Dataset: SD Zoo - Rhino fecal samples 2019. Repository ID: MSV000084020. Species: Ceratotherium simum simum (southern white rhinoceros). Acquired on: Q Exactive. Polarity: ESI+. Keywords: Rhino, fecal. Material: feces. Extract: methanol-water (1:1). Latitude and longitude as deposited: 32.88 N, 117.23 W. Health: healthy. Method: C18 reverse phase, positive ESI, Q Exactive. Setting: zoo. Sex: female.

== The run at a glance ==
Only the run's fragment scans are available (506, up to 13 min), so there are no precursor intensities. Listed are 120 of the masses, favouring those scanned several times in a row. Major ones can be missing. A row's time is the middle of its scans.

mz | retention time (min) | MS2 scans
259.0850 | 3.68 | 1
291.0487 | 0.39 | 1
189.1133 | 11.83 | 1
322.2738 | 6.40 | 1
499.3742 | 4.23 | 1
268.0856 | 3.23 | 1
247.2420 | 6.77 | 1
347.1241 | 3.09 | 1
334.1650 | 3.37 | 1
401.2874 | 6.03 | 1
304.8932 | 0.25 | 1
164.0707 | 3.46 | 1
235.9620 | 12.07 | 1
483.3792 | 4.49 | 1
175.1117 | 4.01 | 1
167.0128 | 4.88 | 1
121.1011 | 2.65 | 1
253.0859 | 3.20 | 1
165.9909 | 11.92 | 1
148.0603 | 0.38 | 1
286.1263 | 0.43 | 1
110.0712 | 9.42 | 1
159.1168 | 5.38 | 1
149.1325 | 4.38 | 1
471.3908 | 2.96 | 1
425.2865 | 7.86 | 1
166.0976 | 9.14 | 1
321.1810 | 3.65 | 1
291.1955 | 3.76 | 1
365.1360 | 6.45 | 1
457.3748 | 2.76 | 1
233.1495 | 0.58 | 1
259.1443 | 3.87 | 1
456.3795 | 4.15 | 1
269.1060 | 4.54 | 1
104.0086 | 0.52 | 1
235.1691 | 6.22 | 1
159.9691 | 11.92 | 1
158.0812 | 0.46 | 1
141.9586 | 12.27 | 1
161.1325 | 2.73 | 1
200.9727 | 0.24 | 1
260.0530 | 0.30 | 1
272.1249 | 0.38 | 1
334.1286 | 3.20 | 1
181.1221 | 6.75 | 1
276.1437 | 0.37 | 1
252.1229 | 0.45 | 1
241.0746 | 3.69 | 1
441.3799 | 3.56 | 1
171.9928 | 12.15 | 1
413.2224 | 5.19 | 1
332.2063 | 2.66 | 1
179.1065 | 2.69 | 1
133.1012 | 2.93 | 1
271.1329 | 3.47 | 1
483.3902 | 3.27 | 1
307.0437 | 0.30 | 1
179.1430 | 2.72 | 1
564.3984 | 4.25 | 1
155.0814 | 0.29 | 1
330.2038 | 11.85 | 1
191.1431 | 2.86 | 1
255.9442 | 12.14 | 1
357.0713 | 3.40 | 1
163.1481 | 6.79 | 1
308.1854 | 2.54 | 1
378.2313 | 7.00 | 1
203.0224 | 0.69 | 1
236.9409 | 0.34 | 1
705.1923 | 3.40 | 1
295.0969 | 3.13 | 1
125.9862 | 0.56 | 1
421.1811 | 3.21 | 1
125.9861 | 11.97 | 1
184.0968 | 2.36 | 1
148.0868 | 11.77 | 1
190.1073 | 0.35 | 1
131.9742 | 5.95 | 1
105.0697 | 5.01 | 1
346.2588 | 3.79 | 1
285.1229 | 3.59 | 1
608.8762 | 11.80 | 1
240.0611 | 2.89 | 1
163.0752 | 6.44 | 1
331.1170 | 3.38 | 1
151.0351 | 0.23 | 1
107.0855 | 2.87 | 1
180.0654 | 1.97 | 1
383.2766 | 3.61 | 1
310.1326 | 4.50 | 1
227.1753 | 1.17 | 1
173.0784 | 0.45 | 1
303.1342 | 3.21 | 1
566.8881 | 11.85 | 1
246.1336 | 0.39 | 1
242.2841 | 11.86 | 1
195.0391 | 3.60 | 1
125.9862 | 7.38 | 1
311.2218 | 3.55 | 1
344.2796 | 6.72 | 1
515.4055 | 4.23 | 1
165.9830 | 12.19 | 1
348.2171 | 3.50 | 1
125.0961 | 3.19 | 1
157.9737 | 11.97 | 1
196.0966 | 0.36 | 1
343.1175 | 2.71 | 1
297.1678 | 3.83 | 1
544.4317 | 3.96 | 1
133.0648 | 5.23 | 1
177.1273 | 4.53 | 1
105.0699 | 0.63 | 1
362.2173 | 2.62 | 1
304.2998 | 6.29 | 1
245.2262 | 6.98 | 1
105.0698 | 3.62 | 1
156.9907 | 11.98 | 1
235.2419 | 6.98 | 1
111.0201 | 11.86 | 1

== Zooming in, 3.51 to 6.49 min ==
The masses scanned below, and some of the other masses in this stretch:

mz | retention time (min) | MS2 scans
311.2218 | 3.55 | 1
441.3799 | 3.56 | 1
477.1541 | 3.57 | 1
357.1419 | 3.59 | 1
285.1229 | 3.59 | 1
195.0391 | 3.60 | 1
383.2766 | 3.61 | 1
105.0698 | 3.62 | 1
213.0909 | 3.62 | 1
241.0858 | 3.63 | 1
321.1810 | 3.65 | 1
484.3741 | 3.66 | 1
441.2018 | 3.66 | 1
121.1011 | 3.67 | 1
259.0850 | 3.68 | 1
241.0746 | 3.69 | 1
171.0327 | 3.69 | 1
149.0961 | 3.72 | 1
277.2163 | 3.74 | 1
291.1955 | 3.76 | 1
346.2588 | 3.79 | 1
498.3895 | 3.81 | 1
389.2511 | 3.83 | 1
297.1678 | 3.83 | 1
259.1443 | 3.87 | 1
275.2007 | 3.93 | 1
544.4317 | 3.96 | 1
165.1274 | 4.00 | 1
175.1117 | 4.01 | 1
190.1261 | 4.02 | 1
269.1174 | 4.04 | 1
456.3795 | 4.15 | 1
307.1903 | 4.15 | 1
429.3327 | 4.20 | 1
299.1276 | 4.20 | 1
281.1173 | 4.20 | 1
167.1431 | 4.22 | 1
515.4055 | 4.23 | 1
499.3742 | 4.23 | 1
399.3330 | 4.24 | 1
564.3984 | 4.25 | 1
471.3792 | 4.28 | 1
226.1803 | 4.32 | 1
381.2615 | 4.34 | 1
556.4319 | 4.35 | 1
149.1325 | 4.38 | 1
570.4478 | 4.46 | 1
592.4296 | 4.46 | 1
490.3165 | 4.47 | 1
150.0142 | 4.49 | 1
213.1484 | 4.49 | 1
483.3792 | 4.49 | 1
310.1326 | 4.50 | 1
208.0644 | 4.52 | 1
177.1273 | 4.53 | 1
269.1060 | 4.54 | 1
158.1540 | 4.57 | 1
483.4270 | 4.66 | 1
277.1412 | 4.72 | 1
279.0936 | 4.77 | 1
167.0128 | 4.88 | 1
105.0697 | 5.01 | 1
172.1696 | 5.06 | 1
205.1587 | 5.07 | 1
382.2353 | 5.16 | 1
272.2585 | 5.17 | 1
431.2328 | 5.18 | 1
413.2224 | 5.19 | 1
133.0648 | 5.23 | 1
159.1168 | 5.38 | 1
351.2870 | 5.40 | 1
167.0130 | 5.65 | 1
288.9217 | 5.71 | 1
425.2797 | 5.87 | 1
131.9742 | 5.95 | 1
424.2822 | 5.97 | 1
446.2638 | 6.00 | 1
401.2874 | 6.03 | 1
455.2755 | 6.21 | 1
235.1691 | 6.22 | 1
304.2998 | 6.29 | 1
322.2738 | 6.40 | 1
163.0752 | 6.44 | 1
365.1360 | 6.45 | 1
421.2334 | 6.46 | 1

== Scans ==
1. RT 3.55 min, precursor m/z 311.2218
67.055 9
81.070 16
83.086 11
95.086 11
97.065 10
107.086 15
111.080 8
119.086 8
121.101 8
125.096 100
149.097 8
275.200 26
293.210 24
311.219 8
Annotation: Composition C18H31O4+; not identified further.
Peak assignments:
- 67.055 C5H7+
- 81.070 C6H9+
- 83.086 C6H11+
- 95.086 C7H11+
- 97.065 C6H9O+
- 107.086 C8H11+
- 111.080 C7H11O+
- 119.086 C9H11+
- 121.101 C9H13+
- 125.096 C8H13O+
- 149.097 C10H13O+
- 275.200 C18H27O2+ loss of 2 H2O
- 293.210 C18H29O3+ loss of H2O
- 311.219 C18H31O4+ (precursor)

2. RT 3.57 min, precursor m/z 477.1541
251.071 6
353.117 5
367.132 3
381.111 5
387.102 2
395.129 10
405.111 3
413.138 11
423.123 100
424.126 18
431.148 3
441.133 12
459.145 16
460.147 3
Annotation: Likely formula C27H24O8 ([M+H]+, ion C27H25O8+).
Peak assignments:
- 251.071 C16H11O3+
- 353.117 C24H17O3+
- 413.138 C26H21O5+ loss of CH2O2 + H2O
- 423.123 C27H19O5+ loss of 3 H2O
- 441.133 C27H21O6+ loss of 2 H2O
- 459.145 C27H23O7+ loss of H2O

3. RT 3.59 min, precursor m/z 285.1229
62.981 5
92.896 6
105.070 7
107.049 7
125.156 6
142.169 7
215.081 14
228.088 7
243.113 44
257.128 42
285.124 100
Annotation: Composition C16H17N2O3+; not identified further.
Peak assignments:
- 105.070 C8H9+
- 107.049 C7H7O+
- 215.081 C12H11N2O2+ loss of C4H6O
- 228.088 C13H12N2O2+•
- 243.113 C14H15N2O2+ loss of C2H2O
- 257.128 C15H17N2O2+ loss of CO
- 285.124 C16H17N2O3+ (precursor)

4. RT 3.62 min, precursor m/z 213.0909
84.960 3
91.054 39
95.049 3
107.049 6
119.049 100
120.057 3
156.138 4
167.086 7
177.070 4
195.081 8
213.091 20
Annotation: Composition C14H13O2+; not identified further. Class: Stilbenes.
Peak assignments:
- 91.054 C7H7+
- 107.049 C7H7O+
- 119.049 C8H7O+ loss of C6H6O
- 167.086 C13H11+ loss of CH2O2
- 195.081 C14H11O+ loss of H2O
- 213.091 C14H13O2+ (precursor)

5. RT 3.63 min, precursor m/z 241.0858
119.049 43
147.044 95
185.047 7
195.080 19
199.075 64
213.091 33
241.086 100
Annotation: Likely formula C15H12O3 ([M+H]+, ion C15H13O3+).
Peak assignments:
- 119.049 C8H7O+
- 147.044 C9H7O2+ loss of C6H6O
- 195.080 C14H11O+ loss of CH2O2
- 199.075 C13H11O2+ loss of C2H2O
- 213.091 C14H13O2+ loss of CO
- 241.086 C15H13O3+ (precursor)
Ranked candidates for C15H12O3 [M+H]+:
- 0.06 2,3-bis(4-hydroxyphenyl)prop-2-enal, O=CC(=Cc1ccc(O)cc1)c1ccc(O)cc1
- 0.03 3,3-bis(4-hydroxyphenyl)prop-2-enal, O=CC=C(c1ccc(O)cc1)c1ccc(O)cc1
- 0.03 3-(4-hydroxyphenyl)-1H-isochromen-7-ol, Oc1ccc(C2=Cc3ccc(O)cc3CO2)cc1
- 0.88 other

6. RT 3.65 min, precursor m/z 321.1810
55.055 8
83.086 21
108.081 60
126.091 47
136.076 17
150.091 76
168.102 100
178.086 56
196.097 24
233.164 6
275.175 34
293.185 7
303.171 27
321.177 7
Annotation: Likely formula C17H24N2O4 ([M+H]+, ion C17H25N2O4+).
Peak assignments:
- 55.055 C4H7+
- 83.086 C6H11+
- 108.081 C7H10N+
- 126.091 C7H12NO+
- 136.076 C8H10NO+
- 150.091 C9H12NO+
- 168.102 C9H14NO2+
- 178.086 C10H12NO2+
- 196.097 C10H14NO3+
- 275.175 C16H23N2O2+ loss of CH2O2
- 293.185 C16H25N2O3+ loss of CO
- 303.171 C17H23N2O3+ loss of H2O

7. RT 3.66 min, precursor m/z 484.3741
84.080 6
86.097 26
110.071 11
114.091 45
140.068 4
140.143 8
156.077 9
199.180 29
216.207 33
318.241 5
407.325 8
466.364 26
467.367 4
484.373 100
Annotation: Ion formula probably C26H50N3O5+.
Peak assignments:
- 84.080 C5H10N+
- 86.097 C5H12N+
- 110.071 C5H8N3+
- 114.091 C6H12NO+
- 140.143 C9H18N+
- 156.077 C6H10N3O2+
- 199.180 C11H23N2O+
- 216.207 C11H26N3O+
- 466.364 C26H48N3O4+ loss of H2O
- 484.373 C26H50N3O5+ (precursor)

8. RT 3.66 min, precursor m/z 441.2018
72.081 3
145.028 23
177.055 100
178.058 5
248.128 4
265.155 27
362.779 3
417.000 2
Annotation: Formula C24H28N2O6, ion [M+H]+. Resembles Diferuloyl putrescine (COc1cc(C=CC(=O)NCCCCNC(=O)C=Cc2ccc(O)c(OC)c2)ccc1O) but not peak for peak; possibly an isomer.
Peak assignments:
- 145.028 C9H5O2+
- 177.055 C10H9O3+
- 248.128 C14H18NO3+
- 265.155 C14H21N2O3+

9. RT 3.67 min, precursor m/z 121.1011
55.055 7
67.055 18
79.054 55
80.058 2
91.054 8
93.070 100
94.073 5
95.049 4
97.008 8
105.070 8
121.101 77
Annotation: Composition C9H13+; not identified further.
Peak assignments:
- 55.055 C4H7+ loss of C5H6
- 67.055 C5H7+ loss of C4H6
- 79.054 C6H7+ loss of C3H6
- 91.054 C7H7+ loss of C2H6
- 93.070 C7H9+ loss of C2H4
- 105.070 C8H9+ loss of CH4
- 121.101 C9H13+ (precursor)

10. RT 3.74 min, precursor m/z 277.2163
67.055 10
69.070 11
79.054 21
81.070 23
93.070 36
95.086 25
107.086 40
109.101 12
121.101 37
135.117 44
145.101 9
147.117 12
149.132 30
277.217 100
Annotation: Composition C18H29O2+; not identified further. Class: Fatty Acyls.
Peak assignments:
- 67.055 C5H7+
- 69.070 C5H9+
- 79.054 C6H7+
- 81.070 C6H9+
- 93.070 C7H9+
- 95.086 C7H11+
- 107.086 C8H11+
- 109.101 C8H13+
- 121.101 C9H13+
- 135.117 C10H15+
- 145.101 C11H13+
- 147.117 C11H15+
- 149.132 C11H17+
- 277.217 C18H29O2+ (precursor)

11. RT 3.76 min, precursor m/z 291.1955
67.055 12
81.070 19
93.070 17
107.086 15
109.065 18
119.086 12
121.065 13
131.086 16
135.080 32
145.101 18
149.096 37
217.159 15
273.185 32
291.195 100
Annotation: Level 3: related to FA 18:4;O, with -H2 (-2.0157 Da). So [M+H]+ of C18H26O3. Most simply two fewer hydrogens (one more ring or double bond), position undetermined. The scaffold is a hypothesis.
Peak assignments:
- 67.055 C5H7+
- 81.070 C6H9+
- 93.070 C7H9+
- 107.086 C8H11+
- 109.065 C7H9O+
- 119.086 C9H11+
- 121.065 C8H9O+
- 131.086 C10H11+
- 135.080 C9H11O+
- 145.101 C11H13+
- 149.096 C10H13O+
- 273.185 C18H25O2+ loss of H2O
- 291.195 C18H27O3+ (precursor)

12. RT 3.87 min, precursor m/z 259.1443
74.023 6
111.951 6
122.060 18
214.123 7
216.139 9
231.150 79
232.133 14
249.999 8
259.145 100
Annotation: Composition C15H19N2O2+; not identified further.
Peak assignments:
- 122.060 C7H8NO+
- 214.123 C14H16NO+ loss of CH3NO
- 216.139 C14H18NO+ loss of HNCO
- 231.150 C14H19N2O+ loss of CO
- 232.133 C14H18NO2+ loss of HCN
- 259.145 C15H19N2O2+ (precursor)

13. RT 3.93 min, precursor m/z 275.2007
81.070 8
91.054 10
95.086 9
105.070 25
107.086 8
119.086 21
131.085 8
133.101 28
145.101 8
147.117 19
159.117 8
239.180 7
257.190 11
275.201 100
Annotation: Composition C18H27O2+; not identified further. Class: Fatty Acyls.
Peak assignments:
- 81.070 C6H9+
- 91.054 C7H7+
- 95.086 C7H11+
- 105.070 C8H9+
- 107.086 C8H11+
- 119.086 C9H11+
- 131.085 C10H11+
- 133.101 C10H13+
- 145.101 C11H13+
- 147.117 C11H15+
- 159.117 C12H15+
- 239.180 C18H23+ loss of 2 H2O
- 257.190 C18H25O+ loss of H2O
- 275.201 C18H27O2+ (precursor)

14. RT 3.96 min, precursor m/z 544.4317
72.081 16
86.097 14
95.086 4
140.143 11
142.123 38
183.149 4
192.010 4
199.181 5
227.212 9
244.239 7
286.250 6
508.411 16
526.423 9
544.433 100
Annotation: Likely formula C29H57N3O6 ([M+H]+, ion C29H58N3O6+).
Peak assignments:
- 72.081 C4H10N+
- 86.097 C5H12N+
- 95.086 C7H11+
- 140.143 C9H18N+
- 142.123 C8H16NO+
- 183.149 C10H19N2O+
- 199.181 C11H23N2O+
- 227.212 C13H27N2O+
- 244.239 C13H30N3O+
- 508.411 C29H54N3O4+ loss of 2 H2O
- 526.423 C29H56N3O5+ loss of H2O
- 544.433 C29H58N3O6+ (precursor)

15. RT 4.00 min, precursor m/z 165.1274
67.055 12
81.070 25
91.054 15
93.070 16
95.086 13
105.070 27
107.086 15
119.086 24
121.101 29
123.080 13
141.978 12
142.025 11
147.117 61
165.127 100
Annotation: Composition C11H17O+; not identified further. Class: Organooxygen compounds.
Peak assignments:
- 67.055 C5H7+ loss of C6H10O
- 81.070 C6H9+ loss of C5H8O
- 91.054 C7H7+ loss of C4H10O
- 93.070 C7H9+ loss of C4H8O
- 95.086 C7H11+ loss of C4H6O
- 105.070 C8H9+ loss of C3H8O
- 107.086 C8H11+ loss of C3H6O
- 119.086 C9H11+ loss of C2H6O
- 121.101 C9H13+ loss of C2H4O
- 123.080 C8H11O+ loss of C3H6
- 147.117 C11H15+ loss of H2O
- 165.127 C11H17O+ (precursor)

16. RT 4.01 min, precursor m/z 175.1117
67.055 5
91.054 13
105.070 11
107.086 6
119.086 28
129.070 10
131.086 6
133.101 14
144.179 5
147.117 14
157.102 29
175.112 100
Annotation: Composition C12H15O+; not identified further.
Peak assignments:
- 67.055 C5H7+
- 91.054 C7H7+ loss of C5H8O
- 105.070 C8H9+ loss of C4H6O
- 107.086 C8H11+ loss of C4H4O
- 119.086 C9H11+ loss of C3H4O
- 129.070 C10H9+ loss of C2H6O
- 131.086 C10H11+ loss of C2H4O
- 133.101 C10H13+ loss of C2H2O
- 147.117 C11H15+ loss of CO
- 157.102 C12H13+ loss of H2O
- 175.112 C12H15O+ (precursor)

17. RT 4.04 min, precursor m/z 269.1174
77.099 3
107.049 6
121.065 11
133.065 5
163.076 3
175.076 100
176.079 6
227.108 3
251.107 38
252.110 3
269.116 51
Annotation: Composition C17H17O3+; not identified further.
Peak assignments:
- 107.049 C7H7O+
- 121.065 C8H9O+
- 133.065 C9H9O+
- 175.076 C11H11O2+ loss of C6H6O
- 251.107 C17H15O2+ loss of H2O
- 269.116 C17H17O3+ (precursor)

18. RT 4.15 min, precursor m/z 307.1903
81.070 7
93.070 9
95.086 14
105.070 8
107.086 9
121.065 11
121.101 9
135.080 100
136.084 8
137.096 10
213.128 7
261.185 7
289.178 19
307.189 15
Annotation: Composition C18H27O4+; not identified further.
Peak assignments:
- 81.070 C6H9+
- 93.070 C7H9+
- 95.086 C7H11+
- 105.070 C8H9+
- 107.086 C8H11+
- 121.065 C8H9O+
- 121.101 C9H13+
- 135.080 C9H11O+
- 137.096 C9H13O+
- 213.128 C15H17O+
- 261.185 C17H25O2+ loss of CH2O2
- 307.189 C18H27O4+ (precursor)

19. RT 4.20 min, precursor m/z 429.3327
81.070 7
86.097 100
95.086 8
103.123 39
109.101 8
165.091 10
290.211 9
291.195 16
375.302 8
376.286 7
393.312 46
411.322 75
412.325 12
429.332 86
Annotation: Ion formula probably C23H45N2O5+.
Peak assignments:
- 81.070 C6H9+
- 86.097 C5H12N+
- 95.086 C7H11+
- 103.123 C5H15N2+
- 109.101 C8H13+
- 165.091 C10H13O2+
- 375.302 C23H39N2O2+ loss of 3 H2O
- 376.286 C23H38NO3+ loss of 2 H2O + NH3
- 393.312 C23H41N2O3+ loss of 2 H2O
- 411.322 C23H43N2O4+ loss of H2O
- 429.332 C23H45N2O5+ (precursor)
Ranked candidates for C23H44N2O5 [M+H]+:
- 0.07 NCCCCCNC(=O)CCCCCCCC(O)C(O)CC=CCCCCC(=O)O (in silico)
- 0.04 CCNCC(O)(CCCCCCCC(CC=O)CC1CCC(O)C(C)N1)CC(=O)O
- 0.89 other

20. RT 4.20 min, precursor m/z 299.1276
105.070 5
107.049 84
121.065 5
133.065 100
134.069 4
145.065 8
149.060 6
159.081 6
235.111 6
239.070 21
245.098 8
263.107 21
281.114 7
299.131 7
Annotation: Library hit: Enterolactone; C18H18O4; [M+H]+; O=C1OCC(Cc2cccc(O)c2)C1Cc1cccc(O)c1.
Peak assignments:
- 105.070 C8H9+
- 107.049 C7H7O+ from *Cc1cccc(O)c1
- 121.065 C8H9O+
- 133.065 C9H9O+
- 145.065 C10H9O+
- 149.060 C9H9O2+
- 159.081 C11H11O+
- 235.111 C17H15O+ loss of CH2O2 + H2O
- 263.107 C18H15O2+ loss of 2 H2O
- 299.131 C18H19O4+ (precursor)

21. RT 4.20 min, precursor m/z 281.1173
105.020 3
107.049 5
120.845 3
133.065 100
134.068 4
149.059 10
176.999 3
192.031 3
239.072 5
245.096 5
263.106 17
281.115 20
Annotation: Appears at about the same time as scan 20, and the two masses fit one molecule, C18H18O4, as [M+H]+ there and [M+H-H2O]+ here. The ion is then C18H17O3+.
Peak assignments:
- 107.049 C7H7O+
- 133.065 C9H9O+
- 149.059 C9H9O2+
- 245.096 C18H13O+ loss of 2 H2O
- 263.106 C18H15O2+ loss of H2O
- 281.115 C18H17O3+ (precursor)

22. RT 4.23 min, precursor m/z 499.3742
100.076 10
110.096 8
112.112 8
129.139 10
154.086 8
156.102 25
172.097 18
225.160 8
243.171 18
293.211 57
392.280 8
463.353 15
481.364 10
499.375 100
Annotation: Composition C27H51N2O6+; not identified further. Class: Fatty Acyls.
Peak assignments:
- 100.076 C5H10NO+
- 110.096 C7H12N+
- 112.112 C7H14N+
- 129.139 C7H17N2+
- 154.086 C8H12NO2+
- 156.102 C8H14NO2+
- 172.097 C8H14NO3+
- 225.160 C12H21N2O2+
- 243.171 C12H23N2O3+
- 293.211 C18H29O3+
- 463.353 C27H47N2O4+ loss of 2 H2O
- 481.364 C27H49N2O5+ loss of H2O
- 499.375 C27H51N2O6+ (precursor)

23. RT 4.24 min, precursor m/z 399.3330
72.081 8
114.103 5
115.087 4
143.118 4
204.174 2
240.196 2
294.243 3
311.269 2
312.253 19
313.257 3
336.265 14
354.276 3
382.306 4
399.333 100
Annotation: Likely formula C21H42N4O3 ([M+H]+, ion C21H43N4O3+).
Peak assignments:
- 72.081 C4H10N+
- 114.103 C5H12N3+
- 115.087 C5H11N2O+
- 143.118 C7H15N2O+
- 204.174 C14H22N+
- 240.196 C14H26NO2+
- 294.243 C18H32NO2+
- 311.269 C18H35N2O2+ loss of C3H8N2O
- 312.253 C18H34NO3+ loss of C3H9N3
- 336.265 C19H34N3O2+
- 354.276 C19H36N3O3+ loss of C2H7N
- 382.306 C21H40N3O3+ loss of NH3
- 399.333 C21H43N4O3+ (precursor)

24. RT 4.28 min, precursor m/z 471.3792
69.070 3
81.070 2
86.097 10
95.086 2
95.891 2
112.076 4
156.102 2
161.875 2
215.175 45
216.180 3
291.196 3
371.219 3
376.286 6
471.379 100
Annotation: Level 4: C26H51N2O5+.
Peak assignments:
- 69.070 C5H9+
- 81.070 C6H9+
- 86.097 C5H12N+
- 95.086 C7H11+
- 112.076 C6H10NO+
- 156.102 C8H14NO2+
- 215.175 C11H23N2O2+
- 376.286 C23H38NO3+
- 471.379 C26H51N2O5+ (precursor)

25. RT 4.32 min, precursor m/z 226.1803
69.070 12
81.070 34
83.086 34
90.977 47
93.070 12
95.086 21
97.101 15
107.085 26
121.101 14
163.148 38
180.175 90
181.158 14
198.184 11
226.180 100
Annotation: Composition C13H24NO2+; not identified further.
Peak assignments:
- 69.070 C5H9+
- 81.070 C6H9+
- 83.086 C6H11+
- 93.070 C7H9+
- 95.086 C7H11+
- 97.101 C7H13+
- 107.085 C8H11+
- 121.101 C9H13+
- 163.148 C12H19+ loss of CH5NO2
- 180.175 C12H22N+ loss of CH2O2
- 181.158 C12H21O+ loss of CH3NO
- 226.180 C13H24NO2+ (precursor)

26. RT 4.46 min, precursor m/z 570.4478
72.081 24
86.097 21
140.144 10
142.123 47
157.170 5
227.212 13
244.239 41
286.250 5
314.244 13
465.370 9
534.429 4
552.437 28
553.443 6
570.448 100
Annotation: Composition C31H60N3O6+; not identified further. Class: Fatty Acyls.
Peak assignments:
- 72.081 C4H10N+
- 86.097 C5H12N+
- 140.144 C9H18N+
- 142.123 C8H16NO+
- 157.170 C9H21N2+
- 227.212 C13H27N2O+
- 244.239 C13H30N3O+
- 314.244 C16H32N3O3+
- 465.370 C27H49N2O4+
- 552.437 C31H58N3O5+ loss of H2O
- 570.448 C31H60N3O6+ (precursor)

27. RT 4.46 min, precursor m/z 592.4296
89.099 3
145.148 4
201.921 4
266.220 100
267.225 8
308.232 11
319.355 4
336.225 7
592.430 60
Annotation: Composition C31H59N3NaO6+; not identified further. This ion alone may not settle the call.
Peak assignments:
- 266.220 C13H29N3NaO+
- 308.232 C15H31N3NaO2+
- 336.225 C16H31N3NaO3+
- 592.430 C31H59N3NaO6+ (precursor)

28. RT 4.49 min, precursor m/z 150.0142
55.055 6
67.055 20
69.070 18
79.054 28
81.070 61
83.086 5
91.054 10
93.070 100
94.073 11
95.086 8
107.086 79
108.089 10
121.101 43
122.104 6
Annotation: Formula: undetermined. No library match.

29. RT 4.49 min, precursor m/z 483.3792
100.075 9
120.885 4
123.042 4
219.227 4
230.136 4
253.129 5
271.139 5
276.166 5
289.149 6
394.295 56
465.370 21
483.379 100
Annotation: Losses from the precursor: H2O to 465.370. Ranked ion formulas (unconfirmed): C27H51N2O5+ 0.96. Top candidate: [M+H]+ of C27H50N2O5. If C27H51N2O5+: peaks explained: 465.370 C27H49N2O4+, 394.295 C23H40NO4+, 100.075 C5H10NO+. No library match.

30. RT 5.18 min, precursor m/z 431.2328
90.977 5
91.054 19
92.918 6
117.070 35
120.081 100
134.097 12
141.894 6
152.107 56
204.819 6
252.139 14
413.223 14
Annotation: Likely formula C27H30N2O3 ([M+H]+, ion C27H31N2O3+). Class: Carboxylic acids and derivatives.
Peak assignments:
- 91.054 C7H7+
- 117.070 C9H9+
- 120.081 C8H10N+
- 134.097 C9H12N+
- 152.107 C9H14NO+
- 252.139 C17H18NO+
- 413.223 C27H29N2O2+ loss of H2O
Ranked candidates for C27H30N2O3 [M+H]+:
- 0.23 O=C(CCc1ccccc1)NC(Cc1ccccc1)C(=O)NC(CO)Cc1ccccc1 (in silico)
- 0.77 other

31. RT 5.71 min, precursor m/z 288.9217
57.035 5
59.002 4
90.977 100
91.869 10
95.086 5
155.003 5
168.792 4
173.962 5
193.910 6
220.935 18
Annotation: Likely inorganic or metal-containing ion. A better scan would help confirm this.

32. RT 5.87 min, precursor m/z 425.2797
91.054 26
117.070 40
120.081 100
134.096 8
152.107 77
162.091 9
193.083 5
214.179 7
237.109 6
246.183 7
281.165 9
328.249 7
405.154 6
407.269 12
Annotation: Likely formula C26H36N2O3 ([M+H]+, ion C26H37N2O3+).
Peak assignments:
- 91.054 C7H7+
- 117.070 C9H9+
- 120.081 C8H10N+
- 134.096 C9H12N+
- 152.107 C9H14NO+
- 162.091 C10H12NO+
- 281.165 C18H21N2O+
- 407.269 C26H35N2O2+ loss of H2O
Ranked candidates for C26H36N2O3 [M+H]+:
- 0.20 CCCCCCCC(=O)NC(Cc1ccccc1)C(=O)NC(CO)Cc1ccccc1 (in silico)
- 0.80 other

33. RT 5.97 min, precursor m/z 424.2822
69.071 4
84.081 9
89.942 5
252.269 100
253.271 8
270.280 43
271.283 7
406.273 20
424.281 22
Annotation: Likely formula C20H42NO6P ([M+H]+, ion C20H43NO6P+). Class: Glycerophospholipids.
Peak assignments:
- 69.071 C5H9+
- 84.081 C5H10N+
- 252.269 C17H34N+
- 270.280 C17H36NO+
- 424.281 C20H43NO6P+ (precursor)

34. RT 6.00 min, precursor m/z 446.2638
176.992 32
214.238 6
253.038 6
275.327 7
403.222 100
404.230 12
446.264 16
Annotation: Elutes with scan 33, and together they fit one molecule, C20H42NO6P, as [M+H]+ there and [M+Na]+ here. A weak lead: LPE O-15:1, C20H42NO6P, [M+Na]+.
Peak assignments:
- 176.992 C3H7NaO5P+
- 403.222 C18H37NaO6P+ loss of C2H5N
- 446.264 C20H42NNaO6P+ (precursor)

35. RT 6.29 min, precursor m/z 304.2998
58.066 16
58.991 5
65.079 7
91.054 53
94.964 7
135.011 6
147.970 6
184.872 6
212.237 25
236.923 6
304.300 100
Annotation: [M]+ of C21H38N; a weak lead is Benzododecinium, CCCCCCCCCCCC[N+](C)(C)Cc1ccccc1 or something close to it. This spectrum alone may not be enough to confirm it.
Peak assignments:
- 58.066 C3H8N+
- 91.054 C7H7+
- 212.237 C14H30N+ loss of C7H8
- 304.300 C21H38N+ (precursor)

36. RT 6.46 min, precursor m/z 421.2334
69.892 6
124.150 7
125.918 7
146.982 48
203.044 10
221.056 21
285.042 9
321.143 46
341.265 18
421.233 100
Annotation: Likely formula C18H39O7P ([M+Na]+, ion C18H39NaO7P+).

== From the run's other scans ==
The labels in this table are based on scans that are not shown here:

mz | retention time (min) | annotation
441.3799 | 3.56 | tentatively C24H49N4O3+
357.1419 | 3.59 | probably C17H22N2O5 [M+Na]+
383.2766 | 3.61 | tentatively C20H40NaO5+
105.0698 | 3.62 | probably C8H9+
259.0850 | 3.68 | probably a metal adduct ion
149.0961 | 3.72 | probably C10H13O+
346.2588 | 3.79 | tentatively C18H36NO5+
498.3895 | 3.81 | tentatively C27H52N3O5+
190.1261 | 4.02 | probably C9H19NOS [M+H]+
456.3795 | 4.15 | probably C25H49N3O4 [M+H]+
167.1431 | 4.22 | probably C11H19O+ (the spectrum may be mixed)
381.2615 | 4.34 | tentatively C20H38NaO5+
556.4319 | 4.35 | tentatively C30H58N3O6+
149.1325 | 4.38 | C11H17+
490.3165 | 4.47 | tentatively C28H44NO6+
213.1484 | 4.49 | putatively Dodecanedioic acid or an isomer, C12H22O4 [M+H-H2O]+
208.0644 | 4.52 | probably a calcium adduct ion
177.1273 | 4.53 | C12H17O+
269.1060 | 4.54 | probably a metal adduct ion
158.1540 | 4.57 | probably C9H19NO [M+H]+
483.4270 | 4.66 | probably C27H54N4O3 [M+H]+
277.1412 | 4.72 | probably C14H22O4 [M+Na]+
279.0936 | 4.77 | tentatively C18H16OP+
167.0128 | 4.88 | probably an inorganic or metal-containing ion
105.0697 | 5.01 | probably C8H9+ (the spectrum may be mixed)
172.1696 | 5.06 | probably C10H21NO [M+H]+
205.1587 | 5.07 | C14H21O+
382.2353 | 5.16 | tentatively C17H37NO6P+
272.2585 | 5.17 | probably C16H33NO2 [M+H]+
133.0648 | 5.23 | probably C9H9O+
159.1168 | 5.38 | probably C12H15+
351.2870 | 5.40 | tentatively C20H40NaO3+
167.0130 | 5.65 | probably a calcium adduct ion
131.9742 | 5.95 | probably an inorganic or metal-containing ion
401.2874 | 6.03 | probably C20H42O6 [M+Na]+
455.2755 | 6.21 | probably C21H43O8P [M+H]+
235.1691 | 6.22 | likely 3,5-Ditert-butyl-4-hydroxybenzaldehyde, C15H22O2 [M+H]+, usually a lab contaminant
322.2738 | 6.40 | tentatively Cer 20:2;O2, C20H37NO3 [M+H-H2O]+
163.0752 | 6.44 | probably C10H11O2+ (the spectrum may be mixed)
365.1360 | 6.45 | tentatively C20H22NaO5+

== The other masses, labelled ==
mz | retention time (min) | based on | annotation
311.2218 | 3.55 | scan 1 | C18H31O4+
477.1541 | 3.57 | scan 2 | probably C27H24O8 [M+H]+
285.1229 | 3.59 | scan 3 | C16H17N2O3+
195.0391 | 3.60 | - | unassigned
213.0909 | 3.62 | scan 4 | C14H13O2+
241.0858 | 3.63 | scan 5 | probably C15H12O3 [M+H]+
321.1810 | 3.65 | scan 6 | probably C17H24N2O4 [M+H]+
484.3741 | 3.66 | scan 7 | tentatively C26H50N3O5+
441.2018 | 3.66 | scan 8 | tentatively Diferuloyl putrescine or an isomer, C24H28N2O6 [M+H]+
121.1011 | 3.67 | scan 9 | C9H13+
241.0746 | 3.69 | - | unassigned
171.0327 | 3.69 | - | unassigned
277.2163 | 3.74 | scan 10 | C18H29O2+
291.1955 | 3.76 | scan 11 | probably C18H26O3 [M+H]+
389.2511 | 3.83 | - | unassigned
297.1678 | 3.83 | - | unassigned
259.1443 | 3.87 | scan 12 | C15H19N2O2+
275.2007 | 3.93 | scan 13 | C18H27O2+
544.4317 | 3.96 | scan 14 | probably C29H57N3O6 [M+H]+
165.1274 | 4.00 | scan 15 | C11H17O+
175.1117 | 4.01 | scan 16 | C12H15O+
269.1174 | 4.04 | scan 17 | C17H17O3+
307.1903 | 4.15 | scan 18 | C18H27O4+
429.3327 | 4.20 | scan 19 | tentatively C23H45N2O5+
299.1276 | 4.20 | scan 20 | putatively Enterolactone, C18H18O4 [M+H]+
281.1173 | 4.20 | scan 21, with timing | probably [M+H-H2O]+ of the molecule that gives 299.1276 (putatively Enterolactone)
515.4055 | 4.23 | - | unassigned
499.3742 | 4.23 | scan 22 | C27H51N2O6+
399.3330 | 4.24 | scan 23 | probably C21H42N4O3 [M+H]+
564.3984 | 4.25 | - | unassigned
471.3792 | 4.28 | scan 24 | C26H51N2O5+
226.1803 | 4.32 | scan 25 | C13H24NO2+
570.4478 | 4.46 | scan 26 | C31H60N3O6+
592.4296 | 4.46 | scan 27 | probably C31H59N3NaO6+
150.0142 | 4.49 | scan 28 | unassigned
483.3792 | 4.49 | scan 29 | unassigned
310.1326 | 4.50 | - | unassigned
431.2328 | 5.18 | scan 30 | probably C27H30N2O3 [M+H]+
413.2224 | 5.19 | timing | probably [M+H-H2O]+ of the molecule that gives 431.2328 (C27H30N2O3)
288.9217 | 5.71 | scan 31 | probably an inorganic or metal-containing ion
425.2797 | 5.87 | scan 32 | probably C26H36N2O3 [M+H]+
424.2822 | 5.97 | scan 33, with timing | probably [M+H]+ of the molecule that gives 446.2638 (tentatively LPE O-15:1)
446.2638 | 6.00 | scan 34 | tentatively LPE O-15:1, C20H42NO6P [M+Na]+
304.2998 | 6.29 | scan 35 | tentatively Benzododecinium or an isomer, C21H38N [M]+, usually a lab contaminant
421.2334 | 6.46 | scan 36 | probably C18H39O7P [M+Na]+

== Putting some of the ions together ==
- At 4.20 min, 2 masses probably come from one molecule, putatively Enterolactone (C18H18O4): 299.1276 [M+H]+ and 281.1173 [M+H-H2O]+.
- At 5.18 min, 2 masses probably come from one molecule, C27H30N2O3: 431.2328 [M+H]+ and 413.2224 [M+H-H2O]+.
- At 6.00 min, 2 masses probably come from one molecule, tentatively LPE O-15:1 (C20H42NO6P): 446.2638 [M+Na]+ and 424.2822 [M+H]+.